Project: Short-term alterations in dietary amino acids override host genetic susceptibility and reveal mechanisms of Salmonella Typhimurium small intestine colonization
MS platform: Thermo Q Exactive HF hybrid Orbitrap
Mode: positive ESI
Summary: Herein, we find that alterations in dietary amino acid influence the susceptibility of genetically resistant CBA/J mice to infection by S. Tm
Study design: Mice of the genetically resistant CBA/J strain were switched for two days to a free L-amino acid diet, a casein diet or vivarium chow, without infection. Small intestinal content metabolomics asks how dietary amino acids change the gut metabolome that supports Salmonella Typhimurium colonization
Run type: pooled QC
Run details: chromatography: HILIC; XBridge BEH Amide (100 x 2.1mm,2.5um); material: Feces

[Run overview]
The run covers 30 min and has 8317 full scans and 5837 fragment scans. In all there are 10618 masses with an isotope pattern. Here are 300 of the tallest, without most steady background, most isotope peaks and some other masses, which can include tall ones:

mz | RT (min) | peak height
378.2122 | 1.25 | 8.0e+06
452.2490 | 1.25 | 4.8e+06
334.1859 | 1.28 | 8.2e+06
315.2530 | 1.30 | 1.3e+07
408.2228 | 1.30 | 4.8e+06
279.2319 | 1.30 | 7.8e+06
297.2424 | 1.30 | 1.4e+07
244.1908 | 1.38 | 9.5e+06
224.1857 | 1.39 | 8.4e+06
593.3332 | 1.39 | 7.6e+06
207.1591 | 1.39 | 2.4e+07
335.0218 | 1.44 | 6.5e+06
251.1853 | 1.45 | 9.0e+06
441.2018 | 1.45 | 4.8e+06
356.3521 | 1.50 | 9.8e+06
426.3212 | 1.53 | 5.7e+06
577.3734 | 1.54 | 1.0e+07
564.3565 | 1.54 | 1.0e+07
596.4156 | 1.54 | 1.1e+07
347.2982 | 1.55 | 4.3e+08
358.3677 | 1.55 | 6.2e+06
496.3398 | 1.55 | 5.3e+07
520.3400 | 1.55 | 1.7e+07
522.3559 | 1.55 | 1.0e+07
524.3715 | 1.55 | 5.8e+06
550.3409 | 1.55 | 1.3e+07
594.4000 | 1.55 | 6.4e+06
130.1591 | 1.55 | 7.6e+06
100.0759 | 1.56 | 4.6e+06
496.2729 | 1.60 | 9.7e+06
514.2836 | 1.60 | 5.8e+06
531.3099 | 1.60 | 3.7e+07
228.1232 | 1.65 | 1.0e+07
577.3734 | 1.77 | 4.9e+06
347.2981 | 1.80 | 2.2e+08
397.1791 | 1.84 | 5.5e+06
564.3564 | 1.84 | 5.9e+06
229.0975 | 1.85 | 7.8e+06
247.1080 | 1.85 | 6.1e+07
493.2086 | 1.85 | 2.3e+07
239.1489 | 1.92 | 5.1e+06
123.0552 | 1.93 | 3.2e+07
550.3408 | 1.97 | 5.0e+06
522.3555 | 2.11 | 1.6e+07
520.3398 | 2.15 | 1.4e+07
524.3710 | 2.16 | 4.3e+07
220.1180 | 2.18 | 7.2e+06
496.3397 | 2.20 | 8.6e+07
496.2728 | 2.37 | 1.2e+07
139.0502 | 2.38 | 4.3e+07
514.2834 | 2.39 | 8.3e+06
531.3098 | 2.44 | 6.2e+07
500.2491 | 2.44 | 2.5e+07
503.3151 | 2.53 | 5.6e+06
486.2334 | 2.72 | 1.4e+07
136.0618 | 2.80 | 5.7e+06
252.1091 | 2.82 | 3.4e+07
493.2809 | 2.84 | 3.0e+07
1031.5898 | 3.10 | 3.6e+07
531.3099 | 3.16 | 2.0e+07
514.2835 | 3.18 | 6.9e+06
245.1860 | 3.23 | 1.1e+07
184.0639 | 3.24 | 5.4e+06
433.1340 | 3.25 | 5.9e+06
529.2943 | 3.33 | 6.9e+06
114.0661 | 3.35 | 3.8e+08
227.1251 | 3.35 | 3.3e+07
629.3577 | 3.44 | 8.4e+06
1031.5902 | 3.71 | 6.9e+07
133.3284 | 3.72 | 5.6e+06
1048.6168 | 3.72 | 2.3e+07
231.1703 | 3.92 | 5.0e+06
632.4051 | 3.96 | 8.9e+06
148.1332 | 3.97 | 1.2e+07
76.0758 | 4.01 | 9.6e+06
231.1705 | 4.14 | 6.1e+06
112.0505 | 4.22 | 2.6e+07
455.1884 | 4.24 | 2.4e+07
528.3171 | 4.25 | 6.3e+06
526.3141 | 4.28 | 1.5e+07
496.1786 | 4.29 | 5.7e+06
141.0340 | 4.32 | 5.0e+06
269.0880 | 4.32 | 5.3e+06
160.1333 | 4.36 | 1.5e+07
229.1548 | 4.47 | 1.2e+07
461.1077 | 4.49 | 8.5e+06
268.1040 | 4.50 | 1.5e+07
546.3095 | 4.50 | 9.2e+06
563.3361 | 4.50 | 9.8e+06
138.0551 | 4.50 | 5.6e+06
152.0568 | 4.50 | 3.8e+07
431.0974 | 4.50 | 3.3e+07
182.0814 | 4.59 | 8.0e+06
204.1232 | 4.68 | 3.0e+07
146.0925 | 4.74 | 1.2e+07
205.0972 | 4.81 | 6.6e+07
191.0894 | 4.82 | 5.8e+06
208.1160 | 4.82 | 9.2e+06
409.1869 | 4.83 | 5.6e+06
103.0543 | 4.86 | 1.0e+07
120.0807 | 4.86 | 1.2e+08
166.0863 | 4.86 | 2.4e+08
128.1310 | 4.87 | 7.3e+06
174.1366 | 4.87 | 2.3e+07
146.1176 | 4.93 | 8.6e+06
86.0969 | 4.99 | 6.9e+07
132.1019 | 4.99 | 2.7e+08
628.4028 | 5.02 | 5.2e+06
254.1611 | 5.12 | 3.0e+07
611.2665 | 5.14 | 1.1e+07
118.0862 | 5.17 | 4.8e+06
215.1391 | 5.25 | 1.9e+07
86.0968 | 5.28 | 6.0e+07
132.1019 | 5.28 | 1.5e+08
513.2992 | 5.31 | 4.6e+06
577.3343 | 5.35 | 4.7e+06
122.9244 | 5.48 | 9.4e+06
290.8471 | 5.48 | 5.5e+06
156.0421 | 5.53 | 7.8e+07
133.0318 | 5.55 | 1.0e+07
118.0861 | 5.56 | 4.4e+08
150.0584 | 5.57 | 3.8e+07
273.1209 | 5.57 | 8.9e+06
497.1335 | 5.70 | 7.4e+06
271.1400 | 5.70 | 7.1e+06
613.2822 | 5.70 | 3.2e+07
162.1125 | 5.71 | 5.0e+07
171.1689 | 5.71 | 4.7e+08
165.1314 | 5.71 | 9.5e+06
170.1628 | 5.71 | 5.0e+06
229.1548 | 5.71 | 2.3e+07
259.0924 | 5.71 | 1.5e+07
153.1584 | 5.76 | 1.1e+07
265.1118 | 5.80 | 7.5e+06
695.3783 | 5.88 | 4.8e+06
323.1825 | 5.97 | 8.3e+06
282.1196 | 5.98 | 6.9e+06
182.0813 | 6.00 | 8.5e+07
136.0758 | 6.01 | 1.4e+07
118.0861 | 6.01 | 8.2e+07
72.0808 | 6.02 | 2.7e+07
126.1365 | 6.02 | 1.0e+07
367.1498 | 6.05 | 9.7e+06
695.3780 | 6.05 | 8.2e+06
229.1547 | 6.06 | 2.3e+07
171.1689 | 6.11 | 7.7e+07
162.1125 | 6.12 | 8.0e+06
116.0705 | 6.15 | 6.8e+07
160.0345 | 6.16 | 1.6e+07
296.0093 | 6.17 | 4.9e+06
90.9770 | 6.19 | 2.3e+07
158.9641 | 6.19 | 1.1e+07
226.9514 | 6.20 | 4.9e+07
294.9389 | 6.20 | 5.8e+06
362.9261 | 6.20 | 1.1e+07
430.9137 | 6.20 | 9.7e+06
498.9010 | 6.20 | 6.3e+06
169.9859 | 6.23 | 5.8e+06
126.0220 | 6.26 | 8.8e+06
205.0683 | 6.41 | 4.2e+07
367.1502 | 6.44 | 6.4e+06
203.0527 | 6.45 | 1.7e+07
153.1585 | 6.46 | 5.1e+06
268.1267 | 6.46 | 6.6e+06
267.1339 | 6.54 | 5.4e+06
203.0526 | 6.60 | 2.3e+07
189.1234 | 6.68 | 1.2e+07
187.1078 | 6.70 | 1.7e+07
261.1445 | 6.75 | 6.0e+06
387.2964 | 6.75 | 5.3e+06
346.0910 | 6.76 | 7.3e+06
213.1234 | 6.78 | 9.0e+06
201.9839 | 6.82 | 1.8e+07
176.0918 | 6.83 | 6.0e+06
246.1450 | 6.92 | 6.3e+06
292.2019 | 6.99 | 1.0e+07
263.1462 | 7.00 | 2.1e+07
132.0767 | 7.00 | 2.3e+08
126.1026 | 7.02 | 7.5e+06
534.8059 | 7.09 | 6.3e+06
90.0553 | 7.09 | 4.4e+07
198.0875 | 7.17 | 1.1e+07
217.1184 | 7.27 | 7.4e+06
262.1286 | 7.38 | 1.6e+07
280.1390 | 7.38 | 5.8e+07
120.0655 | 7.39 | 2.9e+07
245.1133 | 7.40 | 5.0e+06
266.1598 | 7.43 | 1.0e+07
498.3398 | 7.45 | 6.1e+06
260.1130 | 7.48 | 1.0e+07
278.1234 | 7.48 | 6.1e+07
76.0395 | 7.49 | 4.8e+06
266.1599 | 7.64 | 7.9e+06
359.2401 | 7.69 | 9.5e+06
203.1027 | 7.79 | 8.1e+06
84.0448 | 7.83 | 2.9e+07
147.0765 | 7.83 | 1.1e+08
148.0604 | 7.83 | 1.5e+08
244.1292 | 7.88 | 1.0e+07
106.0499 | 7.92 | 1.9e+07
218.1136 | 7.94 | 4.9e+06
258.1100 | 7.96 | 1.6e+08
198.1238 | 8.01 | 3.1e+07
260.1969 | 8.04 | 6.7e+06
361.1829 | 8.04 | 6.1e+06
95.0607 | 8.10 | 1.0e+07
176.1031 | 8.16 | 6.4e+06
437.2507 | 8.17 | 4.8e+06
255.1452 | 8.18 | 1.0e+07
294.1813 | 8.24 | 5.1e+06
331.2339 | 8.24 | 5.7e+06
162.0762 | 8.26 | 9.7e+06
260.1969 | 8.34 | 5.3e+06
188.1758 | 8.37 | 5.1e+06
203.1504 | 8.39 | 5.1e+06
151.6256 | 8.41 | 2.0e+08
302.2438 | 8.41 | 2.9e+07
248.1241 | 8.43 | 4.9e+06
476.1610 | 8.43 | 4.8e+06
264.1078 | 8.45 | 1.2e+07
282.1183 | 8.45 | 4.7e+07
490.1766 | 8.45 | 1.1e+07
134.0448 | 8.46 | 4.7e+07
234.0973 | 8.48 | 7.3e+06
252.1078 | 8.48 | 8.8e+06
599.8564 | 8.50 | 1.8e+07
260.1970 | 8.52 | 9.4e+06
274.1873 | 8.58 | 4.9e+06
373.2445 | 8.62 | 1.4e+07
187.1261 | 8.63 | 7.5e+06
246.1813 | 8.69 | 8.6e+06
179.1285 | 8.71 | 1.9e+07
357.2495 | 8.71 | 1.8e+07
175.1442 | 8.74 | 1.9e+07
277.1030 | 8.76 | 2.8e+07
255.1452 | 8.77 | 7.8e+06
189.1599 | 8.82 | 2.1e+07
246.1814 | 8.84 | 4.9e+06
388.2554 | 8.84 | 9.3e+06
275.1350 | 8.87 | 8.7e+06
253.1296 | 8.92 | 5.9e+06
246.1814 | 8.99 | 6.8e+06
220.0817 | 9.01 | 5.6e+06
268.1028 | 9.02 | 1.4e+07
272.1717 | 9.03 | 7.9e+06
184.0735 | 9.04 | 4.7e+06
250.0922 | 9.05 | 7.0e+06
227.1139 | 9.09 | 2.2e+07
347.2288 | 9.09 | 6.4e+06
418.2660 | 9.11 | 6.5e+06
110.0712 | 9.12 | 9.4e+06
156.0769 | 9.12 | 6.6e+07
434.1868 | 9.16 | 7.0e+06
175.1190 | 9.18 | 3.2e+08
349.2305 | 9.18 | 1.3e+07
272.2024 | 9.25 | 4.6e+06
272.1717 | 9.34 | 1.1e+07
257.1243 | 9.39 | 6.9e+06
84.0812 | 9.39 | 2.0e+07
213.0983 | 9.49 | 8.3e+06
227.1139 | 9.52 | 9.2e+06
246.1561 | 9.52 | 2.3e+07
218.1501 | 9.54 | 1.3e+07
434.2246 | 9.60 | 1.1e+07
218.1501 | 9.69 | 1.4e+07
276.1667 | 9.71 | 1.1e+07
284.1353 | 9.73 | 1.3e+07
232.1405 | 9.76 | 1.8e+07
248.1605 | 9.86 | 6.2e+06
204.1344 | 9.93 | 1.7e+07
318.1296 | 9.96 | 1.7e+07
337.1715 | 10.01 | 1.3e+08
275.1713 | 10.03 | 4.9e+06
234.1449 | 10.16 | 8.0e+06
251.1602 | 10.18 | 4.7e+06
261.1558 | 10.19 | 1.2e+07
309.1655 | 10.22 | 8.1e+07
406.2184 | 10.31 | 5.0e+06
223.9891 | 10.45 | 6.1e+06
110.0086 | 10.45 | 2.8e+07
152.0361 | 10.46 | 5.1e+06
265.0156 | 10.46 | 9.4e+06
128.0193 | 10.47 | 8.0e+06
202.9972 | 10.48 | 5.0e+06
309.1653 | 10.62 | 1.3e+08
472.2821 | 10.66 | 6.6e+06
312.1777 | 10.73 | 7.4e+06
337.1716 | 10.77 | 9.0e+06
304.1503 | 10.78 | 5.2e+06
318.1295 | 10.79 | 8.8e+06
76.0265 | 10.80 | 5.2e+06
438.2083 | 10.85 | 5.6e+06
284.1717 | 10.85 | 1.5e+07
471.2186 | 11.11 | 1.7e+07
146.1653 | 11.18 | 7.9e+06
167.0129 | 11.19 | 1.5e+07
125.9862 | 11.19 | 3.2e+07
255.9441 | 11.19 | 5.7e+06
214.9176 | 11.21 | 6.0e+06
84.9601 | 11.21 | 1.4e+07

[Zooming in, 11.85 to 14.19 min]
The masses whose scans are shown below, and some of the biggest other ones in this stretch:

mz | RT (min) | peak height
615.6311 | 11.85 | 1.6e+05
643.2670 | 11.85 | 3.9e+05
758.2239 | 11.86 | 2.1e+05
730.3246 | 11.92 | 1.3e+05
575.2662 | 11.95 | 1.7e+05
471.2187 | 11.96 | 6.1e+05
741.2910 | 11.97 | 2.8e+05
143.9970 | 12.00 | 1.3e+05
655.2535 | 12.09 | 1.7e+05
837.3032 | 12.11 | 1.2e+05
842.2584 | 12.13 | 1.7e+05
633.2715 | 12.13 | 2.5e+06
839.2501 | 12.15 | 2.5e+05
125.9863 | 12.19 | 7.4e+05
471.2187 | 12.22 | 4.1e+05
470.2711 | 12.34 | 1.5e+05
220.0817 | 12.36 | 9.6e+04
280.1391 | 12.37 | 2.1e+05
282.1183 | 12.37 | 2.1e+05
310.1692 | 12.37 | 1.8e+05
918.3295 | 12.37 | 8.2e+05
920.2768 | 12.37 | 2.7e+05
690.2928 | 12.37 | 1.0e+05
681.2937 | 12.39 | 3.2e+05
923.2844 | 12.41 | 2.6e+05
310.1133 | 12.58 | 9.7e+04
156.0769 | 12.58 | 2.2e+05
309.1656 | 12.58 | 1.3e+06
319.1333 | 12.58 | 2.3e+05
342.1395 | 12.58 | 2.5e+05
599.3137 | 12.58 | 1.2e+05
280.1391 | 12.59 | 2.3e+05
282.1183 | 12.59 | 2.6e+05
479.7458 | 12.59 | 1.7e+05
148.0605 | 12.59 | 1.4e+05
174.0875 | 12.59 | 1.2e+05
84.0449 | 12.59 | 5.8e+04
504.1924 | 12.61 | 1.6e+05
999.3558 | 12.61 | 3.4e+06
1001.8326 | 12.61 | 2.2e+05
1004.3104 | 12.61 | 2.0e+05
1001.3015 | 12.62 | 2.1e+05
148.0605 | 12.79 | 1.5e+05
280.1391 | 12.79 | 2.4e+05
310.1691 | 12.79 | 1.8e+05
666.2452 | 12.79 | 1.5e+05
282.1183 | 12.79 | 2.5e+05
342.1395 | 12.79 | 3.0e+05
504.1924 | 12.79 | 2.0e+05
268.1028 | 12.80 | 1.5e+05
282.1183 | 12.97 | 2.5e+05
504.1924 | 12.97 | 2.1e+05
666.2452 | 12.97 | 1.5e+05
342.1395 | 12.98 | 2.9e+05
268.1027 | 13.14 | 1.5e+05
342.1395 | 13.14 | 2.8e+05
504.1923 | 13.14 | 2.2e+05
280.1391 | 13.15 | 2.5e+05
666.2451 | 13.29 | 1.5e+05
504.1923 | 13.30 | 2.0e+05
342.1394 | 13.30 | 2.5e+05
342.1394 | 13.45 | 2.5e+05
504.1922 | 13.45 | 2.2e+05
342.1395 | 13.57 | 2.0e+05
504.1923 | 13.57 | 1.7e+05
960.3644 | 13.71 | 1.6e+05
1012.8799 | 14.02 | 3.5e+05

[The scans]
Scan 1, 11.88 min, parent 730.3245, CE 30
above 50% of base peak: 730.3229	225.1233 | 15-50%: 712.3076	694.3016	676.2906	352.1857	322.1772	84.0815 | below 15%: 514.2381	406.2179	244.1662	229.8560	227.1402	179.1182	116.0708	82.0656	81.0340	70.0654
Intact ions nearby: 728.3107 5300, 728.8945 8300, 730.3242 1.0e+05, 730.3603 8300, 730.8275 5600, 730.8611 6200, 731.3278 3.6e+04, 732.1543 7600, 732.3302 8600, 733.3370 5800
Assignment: Neutral losses: C12H20O10 to 406.2179. Fragments with one fitting formula: 116.0708 C5H10NO2+, 82.0656 C5H8N+, 81.0340 C5H5O+, 70.0654 C4H8N+.

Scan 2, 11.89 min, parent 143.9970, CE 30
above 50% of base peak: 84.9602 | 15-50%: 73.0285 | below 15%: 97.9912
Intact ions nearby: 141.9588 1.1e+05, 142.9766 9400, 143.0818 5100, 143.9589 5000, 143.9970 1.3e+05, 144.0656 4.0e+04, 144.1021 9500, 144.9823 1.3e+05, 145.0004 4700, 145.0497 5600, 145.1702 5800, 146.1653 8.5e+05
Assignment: Reads as inorganic or metal-containing ion. A better scan would help confirm this. Confidence 0.78.

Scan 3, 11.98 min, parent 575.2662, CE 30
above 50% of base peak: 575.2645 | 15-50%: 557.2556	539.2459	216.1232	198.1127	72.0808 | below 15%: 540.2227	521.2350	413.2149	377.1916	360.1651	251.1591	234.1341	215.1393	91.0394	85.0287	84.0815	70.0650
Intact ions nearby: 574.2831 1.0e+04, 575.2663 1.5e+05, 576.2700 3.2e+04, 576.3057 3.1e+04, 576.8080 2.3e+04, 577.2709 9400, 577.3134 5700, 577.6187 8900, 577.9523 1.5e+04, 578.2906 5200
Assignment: Neutral losses: H2O to 557.2556, 2 H2O to 539.2459, 3 H2O to 521.2350, C6H10O5 to 413.2149. Fragments with one fitting formula: 91.0394 C3H7O3+, 85.0287 C4H5O2+, 72.0808 C4H10N+, 70.0650 C4H8N+.

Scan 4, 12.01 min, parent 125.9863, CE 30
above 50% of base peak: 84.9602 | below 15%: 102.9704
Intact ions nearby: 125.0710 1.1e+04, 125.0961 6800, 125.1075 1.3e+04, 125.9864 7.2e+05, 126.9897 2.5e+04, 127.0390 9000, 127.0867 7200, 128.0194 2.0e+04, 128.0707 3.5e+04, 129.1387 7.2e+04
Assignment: Reads as calcium adduct ion (CaC3H4NO2+). Confidence 0.65.

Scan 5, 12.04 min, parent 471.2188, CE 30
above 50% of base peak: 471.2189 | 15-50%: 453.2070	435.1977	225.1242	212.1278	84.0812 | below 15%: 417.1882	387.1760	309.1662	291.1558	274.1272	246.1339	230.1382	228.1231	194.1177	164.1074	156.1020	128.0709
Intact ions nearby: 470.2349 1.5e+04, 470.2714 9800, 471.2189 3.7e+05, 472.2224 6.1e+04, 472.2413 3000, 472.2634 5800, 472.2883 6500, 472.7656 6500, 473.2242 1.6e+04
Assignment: Tentatively O=C(O)C(CCCCNCC(=O)C(O)C(O)C(O)CO)NCC(=O)C(O)C(O)C(O)CO or a related isomer (C18H34N2O12, [M+H]+). Confidence 0.51.
Ranked candidates for C18H34N2O12 [M+H]+:
- O=C(O)C(CCCCNCC(=O)C(O)C(O)C(O)CO)NCC(=O)C(O)C(O)C(O)CO 19%
- NC(CCCCNCC1(O)OCC(O)C(OC2OC(CO)C(O)C(O)C2O)C1O)C(=O)O 12%
- NC(CCCCNCC(=O)C(O)C(OC1OC(CO)C(O)C(O)C1O)C(O)CO)C(=O)O 8%
- not listed 61%
Annotated peaks:
- 84.0812 C5H10N+
- 128.0709 C6H10NO2+
- 156.1020 C8H14NO2+
- 164.1074 C10H14NO+
- 194.1177 C11H16NO2+
- 212.1278 C11H18NO3+
- 225.1242 C11H17N2O3+
- 228.1231 C11H18NO4+
- 230.1382 C11H20NO4+
- 246.1339 C11H20NO5+
- 291.1558 C12H23N2O6+
- 309.1662 C12H25N2O7+
- 387.1760 C17H27N2O8+
- 417.1882 C18H29N2O9+ (loss of 3 H2O)
- 435.1977 C18H31N2O10+ (loss of 2 H2O)
- 453.2070 C18H33N2O11+ (loss of H2O)
- 471.2189 C18H35N2O12+ (precursor)

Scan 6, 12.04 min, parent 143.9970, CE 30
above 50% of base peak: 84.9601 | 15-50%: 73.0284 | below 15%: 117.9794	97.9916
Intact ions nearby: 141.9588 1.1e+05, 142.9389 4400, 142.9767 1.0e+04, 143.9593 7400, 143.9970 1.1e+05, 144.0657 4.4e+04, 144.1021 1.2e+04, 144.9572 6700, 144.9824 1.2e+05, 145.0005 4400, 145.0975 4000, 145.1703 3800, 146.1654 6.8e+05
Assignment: Reads as inorganic or metal-containing ion. Confidence 0.65.

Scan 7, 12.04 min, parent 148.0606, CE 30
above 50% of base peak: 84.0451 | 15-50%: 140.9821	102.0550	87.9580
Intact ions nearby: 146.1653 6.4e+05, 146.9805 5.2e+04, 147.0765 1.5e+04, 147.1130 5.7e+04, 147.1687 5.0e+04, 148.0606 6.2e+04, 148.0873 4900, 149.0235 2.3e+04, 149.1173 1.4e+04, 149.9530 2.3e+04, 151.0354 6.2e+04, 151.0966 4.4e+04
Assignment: Tentatively glutamic acid, NC(CCC(=O)O)C(=O)O or a related isomer (C5H9NO4, [M+H]+). Confidence 0.51. Class: Carboxylic acids and derivatives.
Ranked candidates for C5H9NO4 [M+H]+:
- glutamic acid, NC(CCC(=O)O)C(=O)O 24%
- threo-beta-Methylaspartic acid, CC(C(=O)O)C(N)C(=O)O 8%
- 4-Hydroxyglutamate semialdehyde, NC(CC(O)C=O)C(=O)O 3%
- not listed 65%
Annotated peaks:
- 84.0451 C4H6NO+ (loss of CH2O2 + H2O)
- 102.0550 C4H8NO2+ (loss of CH2O2)

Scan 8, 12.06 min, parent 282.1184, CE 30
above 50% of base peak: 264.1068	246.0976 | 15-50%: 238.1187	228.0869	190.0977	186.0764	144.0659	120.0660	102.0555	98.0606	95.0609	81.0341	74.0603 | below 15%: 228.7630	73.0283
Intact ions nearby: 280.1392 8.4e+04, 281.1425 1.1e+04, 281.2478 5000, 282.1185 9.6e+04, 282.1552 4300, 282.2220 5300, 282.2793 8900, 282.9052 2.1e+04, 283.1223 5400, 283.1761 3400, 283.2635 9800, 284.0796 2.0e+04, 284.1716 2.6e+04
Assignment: Likely formula C10H19NO8 ([M+H]+, ion C10H20NO8+). Confidence 0.98.
Ranked candidates for C10H19NO8 [M+H]+:
- CC(O)C(NCC1(O)OCC(O)C(O)C1O)C(=O)O 13%
- CC(O)C(NC(C=O)C(O)C(O)C(O)CO)C(=O)O (in silico) 9%
- CC(O)C(N)C(=O)OC(C=O)C(O)C(O)C(O)CO 7%
- CC(OCC1OC(O)C(O)C(O)C1O)C(N)C(=O)O 5%
- not listed 66%
Annotated peaks:
- 73.0283 C3H5O2+
- 74.0603 C3H8NO+
- 81.0341 C5H5O+
- 98.0606 C5H8NO+
- 102.0555 C4H8NO2+
- 120.0660 C4H10NO3+
- 144.0659 C6H10NO3+
- 186.0764 C8H12NO4+
- 228.0869 C10H14NO5+ (loss of 3 H2O)
- 246.0976 C10H16NO6+ (loss of 2 H2O)

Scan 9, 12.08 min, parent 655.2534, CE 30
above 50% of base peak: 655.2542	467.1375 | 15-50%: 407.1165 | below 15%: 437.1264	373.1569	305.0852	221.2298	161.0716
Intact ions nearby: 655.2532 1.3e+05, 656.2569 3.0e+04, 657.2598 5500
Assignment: Likely formula C24H44N2O17 ([M+Na]+, ion C24H44N2NaO17+). This ion alone may not settle the call. Confidence 0.87.
Annotated peaks:
- 161.0716 C9H9N2O+
- 305.0852 C10H18NaO9+
- 407.1165 C14H24NaO12+
- 467.1375 C16H28NaO14+
- 655.2542 C24H44N2NaO17+ (precursor)

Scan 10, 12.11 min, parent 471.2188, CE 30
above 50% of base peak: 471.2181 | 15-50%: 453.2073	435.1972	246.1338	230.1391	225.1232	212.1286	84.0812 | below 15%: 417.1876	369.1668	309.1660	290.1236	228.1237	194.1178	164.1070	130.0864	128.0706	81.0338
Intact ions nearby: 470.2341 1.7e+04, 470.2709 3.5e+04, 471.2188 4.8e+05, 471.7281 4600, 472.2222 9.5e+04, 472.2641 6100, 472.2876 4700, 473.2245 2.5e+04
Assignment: Tentatively O=C(O)C(CCCCNCC(=O)C(O)C(O)C(O)CO)NCC(=O)C(O)C(O)C(O)CO or a related isomer (C18H34N2O12, [M+H]+). Confidence 0.51.
Ranked candidates for C18H34N2O12 [M+H]+:
- O=C(O)C(CCCCNCC(=O)C(O)C(O)C(O)CO)NCC(=O)C(O)C(O)C(O)CO 19%
- NC(CCCCNCC1(O)OCC(O)C(OC2OC(CO)C(O)C(O)C2O)C1O)C(=O)O 12%
- NC(CCCCNCC(=O)C(O)C(OC1OC(CO)C(O)C(O)C1O)C(O)CO)C(=O)O 8%
- not listed 61%
Annotated peaks:
- 81.0338 C5H5O+
- 84.0812 C5H10N+
- 128.0706 C6H10NO2+
- 130.0864 C6H12NO2+
- 164.1070 C10H14NO+
- 194.1178 C11H16NO2+
- 212.1286 C11H18NO3+
- 225.1232 C11H17N2O3+
- 228.1237 C11H18NO4+
- 230.1391 C11H20NO4+
- 246.1338 C11H20NO5+
- 290.1236 C12H20NO7+
- 309.1660 C12H25N2O7+
- 369.1668 C17H25N2O7+
- 417.1876 C18H29N2O9+ (loss of 3 H2O)
- 435.1972 C18H31N2O10+ (loss of 2 H2O)
- 453.2073 C18H33N2O11+ (loss of H2O)
- 471.2181 C18H35N2O12+ (precursor)

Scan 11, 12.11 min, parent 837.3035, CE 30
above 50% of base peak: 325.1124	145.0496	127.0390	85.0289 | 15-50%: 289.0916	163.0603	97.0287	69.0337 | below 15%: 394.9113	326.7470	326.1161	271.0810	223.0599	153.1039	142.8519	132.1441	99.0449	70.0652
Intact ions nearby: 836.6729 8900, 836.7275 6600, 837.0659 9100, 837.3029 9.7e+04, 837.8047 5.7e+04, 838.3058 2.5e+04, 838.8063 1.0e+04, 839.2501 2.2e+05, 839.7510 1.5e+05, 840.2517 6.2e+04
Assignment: Fragments with one fitting formula: 163.0603 C6H11O5+, 145.0496 C6H9O4+, 127.0390 C6H7O3+, 97.0287 C5H5O2+, 85.0289 C4H5O2+, 70.0652 C4H8N+, 69.0337 C4H5O+.

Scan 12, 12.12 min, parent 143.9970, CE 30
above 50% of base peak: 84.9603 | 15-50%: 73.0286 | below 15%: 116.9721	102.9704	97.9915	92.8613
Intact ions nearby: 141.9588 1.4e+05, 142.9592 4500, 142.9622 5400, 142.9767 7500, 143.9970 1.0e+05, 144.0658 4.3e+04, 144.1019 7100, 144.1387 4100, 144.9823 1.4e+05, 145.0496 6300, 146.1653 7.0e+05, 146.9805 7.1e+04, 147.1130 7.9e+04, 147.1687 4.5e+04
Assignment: Reads as inorganic or metal-containing ion. Confidence 0.65.

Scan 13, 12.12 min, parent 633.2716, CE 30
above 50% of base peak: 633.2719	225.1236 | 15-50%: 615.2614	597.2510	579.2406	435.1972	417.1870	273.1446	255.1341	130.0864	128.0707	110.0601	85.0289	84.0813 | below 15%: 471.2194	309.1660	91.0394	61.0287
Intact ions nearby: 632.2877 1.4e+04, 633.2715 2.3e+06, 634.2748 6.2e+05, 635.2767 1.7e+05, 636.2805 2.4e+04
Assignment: Comes out with scan 9, and together they fit one molecule, C24H44N2O17, as [M+Na]+ there and [M+H]+ here. So this ion is probably C24H45N2O17+.
Annotated peaks:
- 61.0287 C2H5O2+
- 84.0813 C5H10N+
- 85.0289 C4H5O2+
- 91.0394 C3H7O3+
- 110.0601 C6H8NO+
- 128.0707 C6H10NO2+
- 130.0864 C6H12NO2+
- 225.1236 C11H17N2O3+
- 255.1341 C12H19N2O4+
- 273.1446 C12H21N2O5+
- 309.1660 C12H25N2O7+
- 435.1972 C18H31N2O10+
- 471.2194 C18H35N2O12+
- 579.2406 C24H39N2O14+ (loss of 3 H2O)
- 597.2510 C24H41N2O15+ (loss of 2 H2O)
- 615.2614 C24H43N2O16+ (loss of H2O)
- 633.2719 C24H45N2O17+ (precursor)

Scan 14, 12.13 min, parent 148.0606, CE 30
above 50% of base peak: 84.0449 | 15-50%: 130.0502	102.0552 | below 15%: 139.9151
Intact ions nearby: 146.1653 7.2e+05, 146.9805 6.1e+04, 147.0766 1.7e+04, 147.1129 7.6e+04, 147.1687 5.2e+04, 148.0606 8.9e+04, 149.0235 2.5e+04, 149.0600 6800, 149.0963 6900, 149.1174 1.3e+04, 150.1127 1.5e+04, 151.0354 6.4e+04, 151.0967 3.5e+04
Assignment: Likely glutamic acid, NC(CCC(=O)O)C(=O)O or a close isomer (C5H9NO4, [M+H]+). Confidence 0.74. Class: Carboxylic acids and derivatives.
Ranked candidates for C5H9NO4 [M+H]+:
- glutamic acid, NC(CCC(=O)O)C(=O)O 36%
- not listed 64%
Annotated peaks:
- 84.0449 C4H6NO+ (loss of CH2O2 + H2O)
- 102.0552 C4H8NO2+ (loss of CH2O2)
- 130.0502 C5H8NO3+ (loss of H2O)

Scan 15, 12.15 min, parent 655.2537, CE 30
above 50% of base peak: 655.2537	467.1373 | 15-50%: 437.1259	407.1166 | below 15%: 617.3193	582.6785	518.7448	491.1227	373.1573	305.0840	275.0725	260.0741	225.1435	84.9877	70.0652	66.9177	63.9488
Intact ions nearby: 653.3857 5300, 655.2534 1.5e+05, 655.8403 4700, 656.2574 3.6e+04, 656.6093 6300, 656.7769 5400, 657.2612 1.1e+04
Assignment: Likely formula C24H44N2O17 ([M+Na]+, ion C24H44N2NaO17+). This ion alone may not settle the call. Confidence 0.87.
Annotated peaks:
- 70.0652 C4H8N+
- 260.0741 C8H15NNaO7+
- 275.0725 C6H15N2O10+
- 305.0840 C10H18NaO9+
- 373.1573 C14H26N2NaO8+
- 407.1166 C14H24NaO12+
- 467.1373 C16H28NaO14+
- 491.1227 C14H28NaO17+
- 655.2537 C24H44N2NaO17+ (precursor)

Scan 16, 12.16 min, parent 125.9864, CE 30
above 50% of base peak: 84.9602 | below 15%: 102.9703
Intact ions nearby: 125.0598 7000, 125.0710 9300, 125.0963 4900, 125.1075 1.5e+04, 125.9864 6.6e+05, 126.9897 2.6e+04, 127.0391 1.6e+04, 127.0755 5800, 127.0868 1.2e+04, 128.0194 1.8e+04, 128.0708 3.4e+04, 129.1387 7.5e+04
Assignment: Reads as calcium adduct ion (CaC3H4NO2+). Confidence 0.65.

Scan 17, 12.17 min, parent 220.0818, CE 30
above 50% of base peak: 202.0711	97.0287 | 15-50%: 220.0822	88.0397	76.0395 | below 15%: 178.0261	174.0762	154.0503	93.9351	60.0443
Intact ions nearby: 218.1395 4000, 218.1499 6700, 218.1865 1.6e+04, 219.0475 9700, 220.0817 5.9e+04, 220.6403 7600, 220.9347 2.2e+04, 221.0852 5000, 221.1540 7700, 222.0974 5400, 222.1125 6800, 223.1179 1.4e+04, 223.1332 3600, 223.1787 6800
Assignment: Composition C8H14NO6+; not identified further. Confidence 1.00. Class: Carboxylic acids and derivatives.
Annotated peaks:
- 60.0443 C2H6NO+
- 76.0395 C2H6NO2+
- 88.0397 C3H6NO2+
- 97.0287 C5H5O2+
- 154.0503 C7H8NO3+
- 174.0762 C7H12NO4+ (loss of CH2O2)
- 202.0711 C8H12NO5+ (loss of H2O)
- 220.0822 C8H14NO6+ (precursor)

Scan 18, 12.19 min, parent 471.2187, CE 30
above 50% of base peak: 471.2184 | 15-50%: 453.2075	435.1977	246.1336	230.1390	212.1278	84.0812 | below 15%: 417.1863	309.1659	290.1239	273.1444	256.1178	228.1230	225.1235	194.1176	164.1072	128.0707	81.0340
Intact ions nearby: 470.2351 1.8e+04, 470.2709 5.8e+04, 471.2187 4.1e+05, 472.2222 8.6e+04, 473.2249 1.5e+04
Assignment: Tentatively O=C(O)C(CCCCNCC(=O)C(O)C(O)C(O)CO)NCC(=O)C(O)C(O)C(O)CO or a related isomer (C18H34N2O12, [M+H]+). Confidence 0.51.
Ranked candidates for C18H34N2O12 [M+H]+:
- O=C(O)C(CCCCNCC(=O)C(O)C(O)C(O)CO)NCC(=O)C(O)C(O)C(O)CO 19%
- NC(CCCCNCC1(O)OCC(O)C(OC2OC(CO)C(O)C(O)C2O)C1O)C(=O)O 12%
- NC(CCCCNCC(=O)C(O)C(OC1OC(CO)C(O)C(O)C1O)C(O)CO)C(=O)O 8%
- not listed 61%
Annotated peaks:
- 81.0340 C5H5O+
- 84.0812 C5H10N+
- 128.0707 C6H10NO2+
- 164.1072 C10H14NO+
- 194.1176 C11H16NO2+
- 212.1278 C11H18NO3+
- 225.1235 C11H17N2O3+
- 228.1230 C11H18NO4+
- 230.1390 C11H20NO4+
- 246.1336 C11H20NO5+
- 256.1178 C12H18NO5+
- 273.1444 C12H21N2O5+
- 290.1239 C12H20NO7+
- 309.1659 C12H25N2O7+
- 417.1863 C18H29N2O9+ (loss of 3 H2O)
- 435.1977 C18H31N2O10+ (loss of 2 H2O)
- 453.2075 C18H33N2O11+ (loss of H2O)
- 471.2184 C18H35N2O12+ (precursor)

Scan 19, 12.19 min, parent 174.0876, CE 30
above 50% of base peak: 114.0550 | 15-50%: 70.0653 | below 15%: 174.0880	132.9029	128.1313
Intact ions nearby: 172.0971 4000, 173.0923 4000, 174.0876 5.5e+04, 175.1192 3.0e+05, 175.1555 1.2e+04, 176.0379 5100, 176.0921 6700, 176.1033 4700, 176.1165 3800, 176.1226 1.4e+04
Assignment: Likely formula C6H11N3O3 ([M+H]+, ion C6H12N3O3+). A better scan would help confirm this. Confidence 0.83.
Ranked candidates for C6H11N3O3 [M+H]+:
- 2-oxoarginine, N=C(N)NCCCC(=O)C(=O)O 20%
- not listed 80%
Annotated peaks:
- 70.0653 C4H8N+
- 114.0550 C5H8NO2+ (loss of CH4N2O)
- 174.0880 C6H12N3O3+ (precursor)

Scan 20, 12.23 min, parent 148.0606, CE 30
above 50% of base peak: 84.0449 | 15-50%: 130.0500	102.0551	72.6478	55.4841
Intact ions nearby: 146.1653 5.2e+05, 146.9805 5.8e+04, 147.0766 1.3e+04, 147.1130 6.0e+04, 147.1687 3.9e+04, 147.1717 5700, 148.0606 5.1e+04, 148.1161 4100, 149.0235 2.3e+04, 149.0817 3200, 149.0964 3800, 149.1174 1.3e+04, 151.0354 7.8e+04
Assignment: Likely glutamic acid, NC(CCC(=O)O)C(=O)O or a close isomer (C5H9NO4, [M+H]+). Confidence 0.75. Class: Carboxylic acids and derivatives.
Ranked candidates for C5H9NO4 [M+H]+:
- glutamic acid, NC(CCC(=O)O)C(=O)O 37%
- not listed 63%
Annotated peaks:
- 84.0449 C4H6NO+ (loss of CH2O2 + H2O)
- 102.0551 C4H8NO2+ (loss of CH2O2)
- 130.0500 C5H8NO3+ (loss of H2O)

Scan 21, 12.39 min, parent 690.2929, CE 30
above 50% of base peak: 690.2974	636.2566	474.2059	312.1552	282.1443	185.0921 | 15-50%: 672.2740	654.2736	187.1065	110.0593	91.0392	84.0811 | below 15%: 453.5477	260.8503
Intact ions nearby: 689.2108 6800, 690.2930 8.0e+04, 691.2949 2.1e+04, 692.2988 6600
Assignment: Neutral losses: 2 H2O to 654.2736. Fragments with one fitting formula: 91.0392 C3H7O3+, 84.0811 C5H10N+.

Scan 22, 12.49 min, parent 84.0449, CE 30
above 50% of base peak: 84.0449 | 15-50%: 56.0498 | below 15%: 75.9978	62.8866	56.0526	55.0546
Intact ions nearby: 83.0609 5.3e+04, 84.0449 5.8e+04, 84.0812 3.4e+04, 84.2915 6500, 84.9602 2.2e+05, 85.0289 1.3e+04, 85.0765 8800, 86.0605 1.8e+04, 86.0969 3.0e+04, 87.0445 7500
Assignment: Neutral losses: CO to 56.0498. Fragments with one fitting formula: 56.0498 C3H6N+.

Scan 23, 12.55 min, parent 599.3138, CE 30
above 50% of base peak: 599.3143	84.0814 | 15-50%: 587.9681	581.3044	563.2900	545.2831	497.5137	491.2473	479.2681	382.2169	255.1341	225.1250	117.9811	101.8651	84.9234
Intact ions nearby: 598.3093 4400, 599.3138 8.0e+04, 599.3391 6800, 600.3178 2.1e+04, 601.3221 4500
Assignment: Neutral losses: H2O to 581.3044, 3 H2O to 545.2831.

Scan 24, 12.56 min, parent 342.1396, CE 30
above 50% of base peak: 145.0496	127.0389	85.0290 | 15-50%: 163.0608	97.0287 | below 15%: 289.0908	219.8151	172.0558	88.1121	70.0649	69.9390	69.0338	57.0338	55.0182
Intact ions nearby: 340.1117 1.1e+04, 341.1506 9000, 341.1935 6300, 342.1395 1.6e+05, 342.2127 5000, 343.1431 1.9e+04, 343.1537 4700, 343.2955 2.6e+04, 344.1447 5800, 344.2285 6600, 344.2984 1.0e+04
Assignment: Composition C12H24NO10+; not identified further. Confidence 1.00.
Annotated peaks:
- 55.0182 C3H3O+
- 57.0338 C3H5O+
- 69.0338 C4H5O+
- 85.0290 C4H5O2+
- 97.0287 C5H5O2+
- 127.0389 C6H7O3+
- 145.0496 C6H9O4+
- 163.0608 C6H11O5+

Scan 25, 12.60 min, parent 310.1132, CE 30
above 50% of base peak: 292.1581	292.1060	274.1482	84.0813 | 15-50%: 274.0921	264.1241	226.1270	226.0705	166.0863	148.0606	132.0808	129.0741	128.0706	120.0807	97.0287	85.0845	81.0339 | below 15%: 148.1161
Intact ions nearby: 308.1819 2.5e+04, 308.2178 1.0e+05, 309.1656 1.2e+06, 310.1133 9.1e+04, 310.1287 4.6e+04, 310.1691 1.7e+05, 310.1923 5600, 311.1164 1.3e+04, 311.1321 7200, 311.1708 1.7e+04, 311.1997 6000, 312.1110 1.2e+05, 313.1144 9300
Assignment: Best ion formula, uncertain: C11H20NO9+. The spectrum may be mixed.

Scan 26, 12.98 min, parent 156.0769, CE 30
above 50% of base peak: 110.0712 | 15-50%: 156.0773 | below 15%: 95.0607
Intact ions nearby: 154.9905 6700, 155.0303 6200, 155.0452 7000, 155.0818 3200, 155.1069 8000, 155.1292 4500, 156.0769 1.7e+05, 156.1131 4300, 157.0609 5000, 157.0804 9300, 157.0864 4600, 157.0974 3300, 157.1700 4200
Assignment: C6H9N3O2, seen as [M+H]+; assigned to histidine, NC(Cc1c[nH]cn1)C(=O)O. Confidence 0.90. Class: Carboxylic acids and derivatives.
Ranked candidates for C6H9N3O2 [M+H]+:
- histidine, NC(Cc1c[nH]cn1)C(=O)O 90%
- not listed 10%
Annotated peaks:
- 95.0607 C5H7N2+ (loss of CH3NO2)
- 110.0712 C5H8N3+ histidine immonium
- 156.0773 C6H10N3O2+ (precursor)

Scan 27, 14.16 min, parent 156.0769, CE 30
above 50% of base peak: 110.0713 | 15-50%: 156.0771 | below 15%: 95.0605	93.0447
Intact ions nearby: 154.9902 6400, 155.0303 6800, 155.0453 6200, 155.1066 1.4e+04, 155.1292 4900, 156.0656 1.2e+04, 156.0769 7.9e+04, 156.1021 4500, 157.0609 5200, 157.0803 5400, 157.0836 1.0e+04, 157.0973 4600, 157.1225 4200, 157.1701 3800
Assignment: Composition C6H10N3O2+; not identified further. Confidence 1.00. Class: Carboxylic acids and derivatives.
Annotated peaks:
- 93.0447 C5H5N2+ (loss of CH5NO2)
- 95.0605 C5H7N2+ (loss of CH3NO2)
- 110.0713 C5H8N3+ (loss of CH2O2)
- 156.0771 C6H10N3O2+ (precursor)

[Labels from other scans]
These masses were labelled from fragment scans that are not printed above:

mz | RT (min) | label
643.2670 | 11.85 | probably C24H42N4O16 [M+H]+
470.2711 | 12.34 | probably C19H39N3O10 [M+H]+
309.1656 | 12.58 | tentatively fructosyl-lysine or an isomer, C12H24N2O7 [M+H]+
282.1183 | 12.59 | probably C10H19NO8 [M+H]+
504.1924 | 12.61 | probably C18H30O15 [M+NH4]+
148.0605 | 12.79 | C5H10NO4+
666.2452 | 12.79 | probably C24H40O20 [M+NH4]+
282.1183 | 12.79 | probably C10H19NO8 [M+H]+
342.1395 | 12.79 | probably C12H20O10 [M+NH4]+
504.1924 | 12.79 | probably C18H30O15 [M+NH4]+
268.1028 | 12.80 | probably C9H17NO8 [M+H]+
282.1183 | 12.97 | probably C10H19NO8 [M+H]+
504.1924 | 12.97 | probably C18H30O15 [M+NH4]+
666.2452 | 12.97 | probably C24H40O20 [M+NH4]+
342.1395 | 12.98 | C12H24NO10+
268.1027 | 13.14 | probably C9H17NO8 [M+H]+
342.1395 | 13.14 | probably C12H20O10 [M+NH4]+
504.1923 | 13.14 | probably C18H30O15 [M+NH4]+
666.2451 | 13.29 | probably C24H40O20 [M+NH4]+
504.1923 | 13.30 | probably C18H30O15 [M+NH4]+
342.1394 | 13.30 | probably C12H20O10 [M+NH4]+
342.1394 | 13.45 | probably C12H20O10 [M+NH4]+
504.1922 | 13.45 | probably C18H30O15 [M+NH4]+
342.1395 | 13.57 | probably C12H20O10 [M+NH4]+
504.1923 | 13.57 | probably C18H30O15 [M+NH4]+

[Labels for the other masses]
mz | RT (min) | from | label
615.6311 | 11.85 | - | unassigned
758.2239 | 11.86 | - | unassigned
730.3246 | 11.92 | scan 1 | unassigned
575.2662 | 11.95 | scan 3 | unassigned
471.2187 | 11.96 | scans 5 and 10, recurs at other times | tentatively O=C(O)C(CCCCNCC(=O)C(O)C(O)C(O)CO)NCC(=O)C(O)C(O)C(O)CO or an isomer, C18H34N2O12 [M+H]+ (perhaps background, or a peak's tail)
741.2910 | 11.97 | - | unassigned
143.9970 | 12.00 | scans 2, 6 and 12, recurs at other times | probably an inorganic or metal-containing ion (perhaps background, or a peak's tail)
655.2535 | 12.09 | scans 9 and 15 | probably C24H44N2O17 [M+Na]+
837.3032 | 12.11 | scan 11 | unassigned
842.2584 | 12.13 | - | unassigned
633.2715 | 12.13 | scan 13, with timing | probably [M+H]+ of the molecule that gives 655.2535 (C24H44N2O17)
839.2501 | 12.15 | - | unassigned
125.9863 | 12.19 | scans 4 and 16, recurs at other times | probably a calcium adduct ion (perhaps background, or a peak's tail)
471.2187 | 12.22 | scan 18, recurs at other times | tentatively O=C(O)C(CCCCNCC(=O)C(O)C(O)C(O)CO)NCC(=O)C(O)C(O)C(O)CO or an isomer, C18H34N2O12 [M+H]+ (perhaps background, or a peak's tail)
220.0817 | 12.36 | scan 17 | C8H14NO6+
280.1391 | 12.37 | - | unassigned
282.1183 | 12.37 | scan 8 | probably C10H19NO8 [M+H]+
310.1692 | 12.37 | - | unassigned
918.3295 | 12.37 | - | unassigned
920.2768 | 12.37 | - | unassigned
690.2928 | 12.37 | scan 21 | unassigned
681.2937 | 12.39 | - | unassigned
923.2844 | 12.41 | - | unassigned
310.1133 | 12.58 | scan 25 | tentatively C11H20NO9+ (the spectrum may be mixed)
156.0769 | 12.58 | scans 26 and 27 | histidine, C6H9N3O2 [M+H]+
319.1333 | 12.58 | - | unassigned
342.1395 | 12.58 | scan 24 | C12H24NO10+
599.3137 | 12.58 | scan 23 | unassigned
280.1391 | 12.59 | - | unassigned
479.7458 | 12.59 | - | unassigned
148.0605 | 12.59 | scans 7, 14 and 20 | likely glutamic acid or an isomer, C5H9NO4 [M+H]+
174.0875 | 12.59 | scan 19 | probably C6H11N3O3 [M+H]+
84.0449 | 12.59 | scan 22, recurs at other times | unassigned (perhaps background, or a peak's tail)
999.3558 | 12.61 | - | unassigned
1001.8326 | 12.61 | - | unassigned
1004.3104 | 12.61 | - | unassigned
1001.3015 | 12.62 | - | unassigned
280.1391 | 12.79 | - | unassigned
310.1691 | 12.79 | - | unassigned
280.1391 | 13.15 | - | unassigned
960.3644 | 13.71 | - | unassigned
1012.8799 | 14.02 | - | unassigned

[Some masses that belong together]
- At 12.09 min, 2 masses probably come from one molecule, C24H44N2O17: 655.2535 [M+Na]+ and 633.2715 [M+H]+.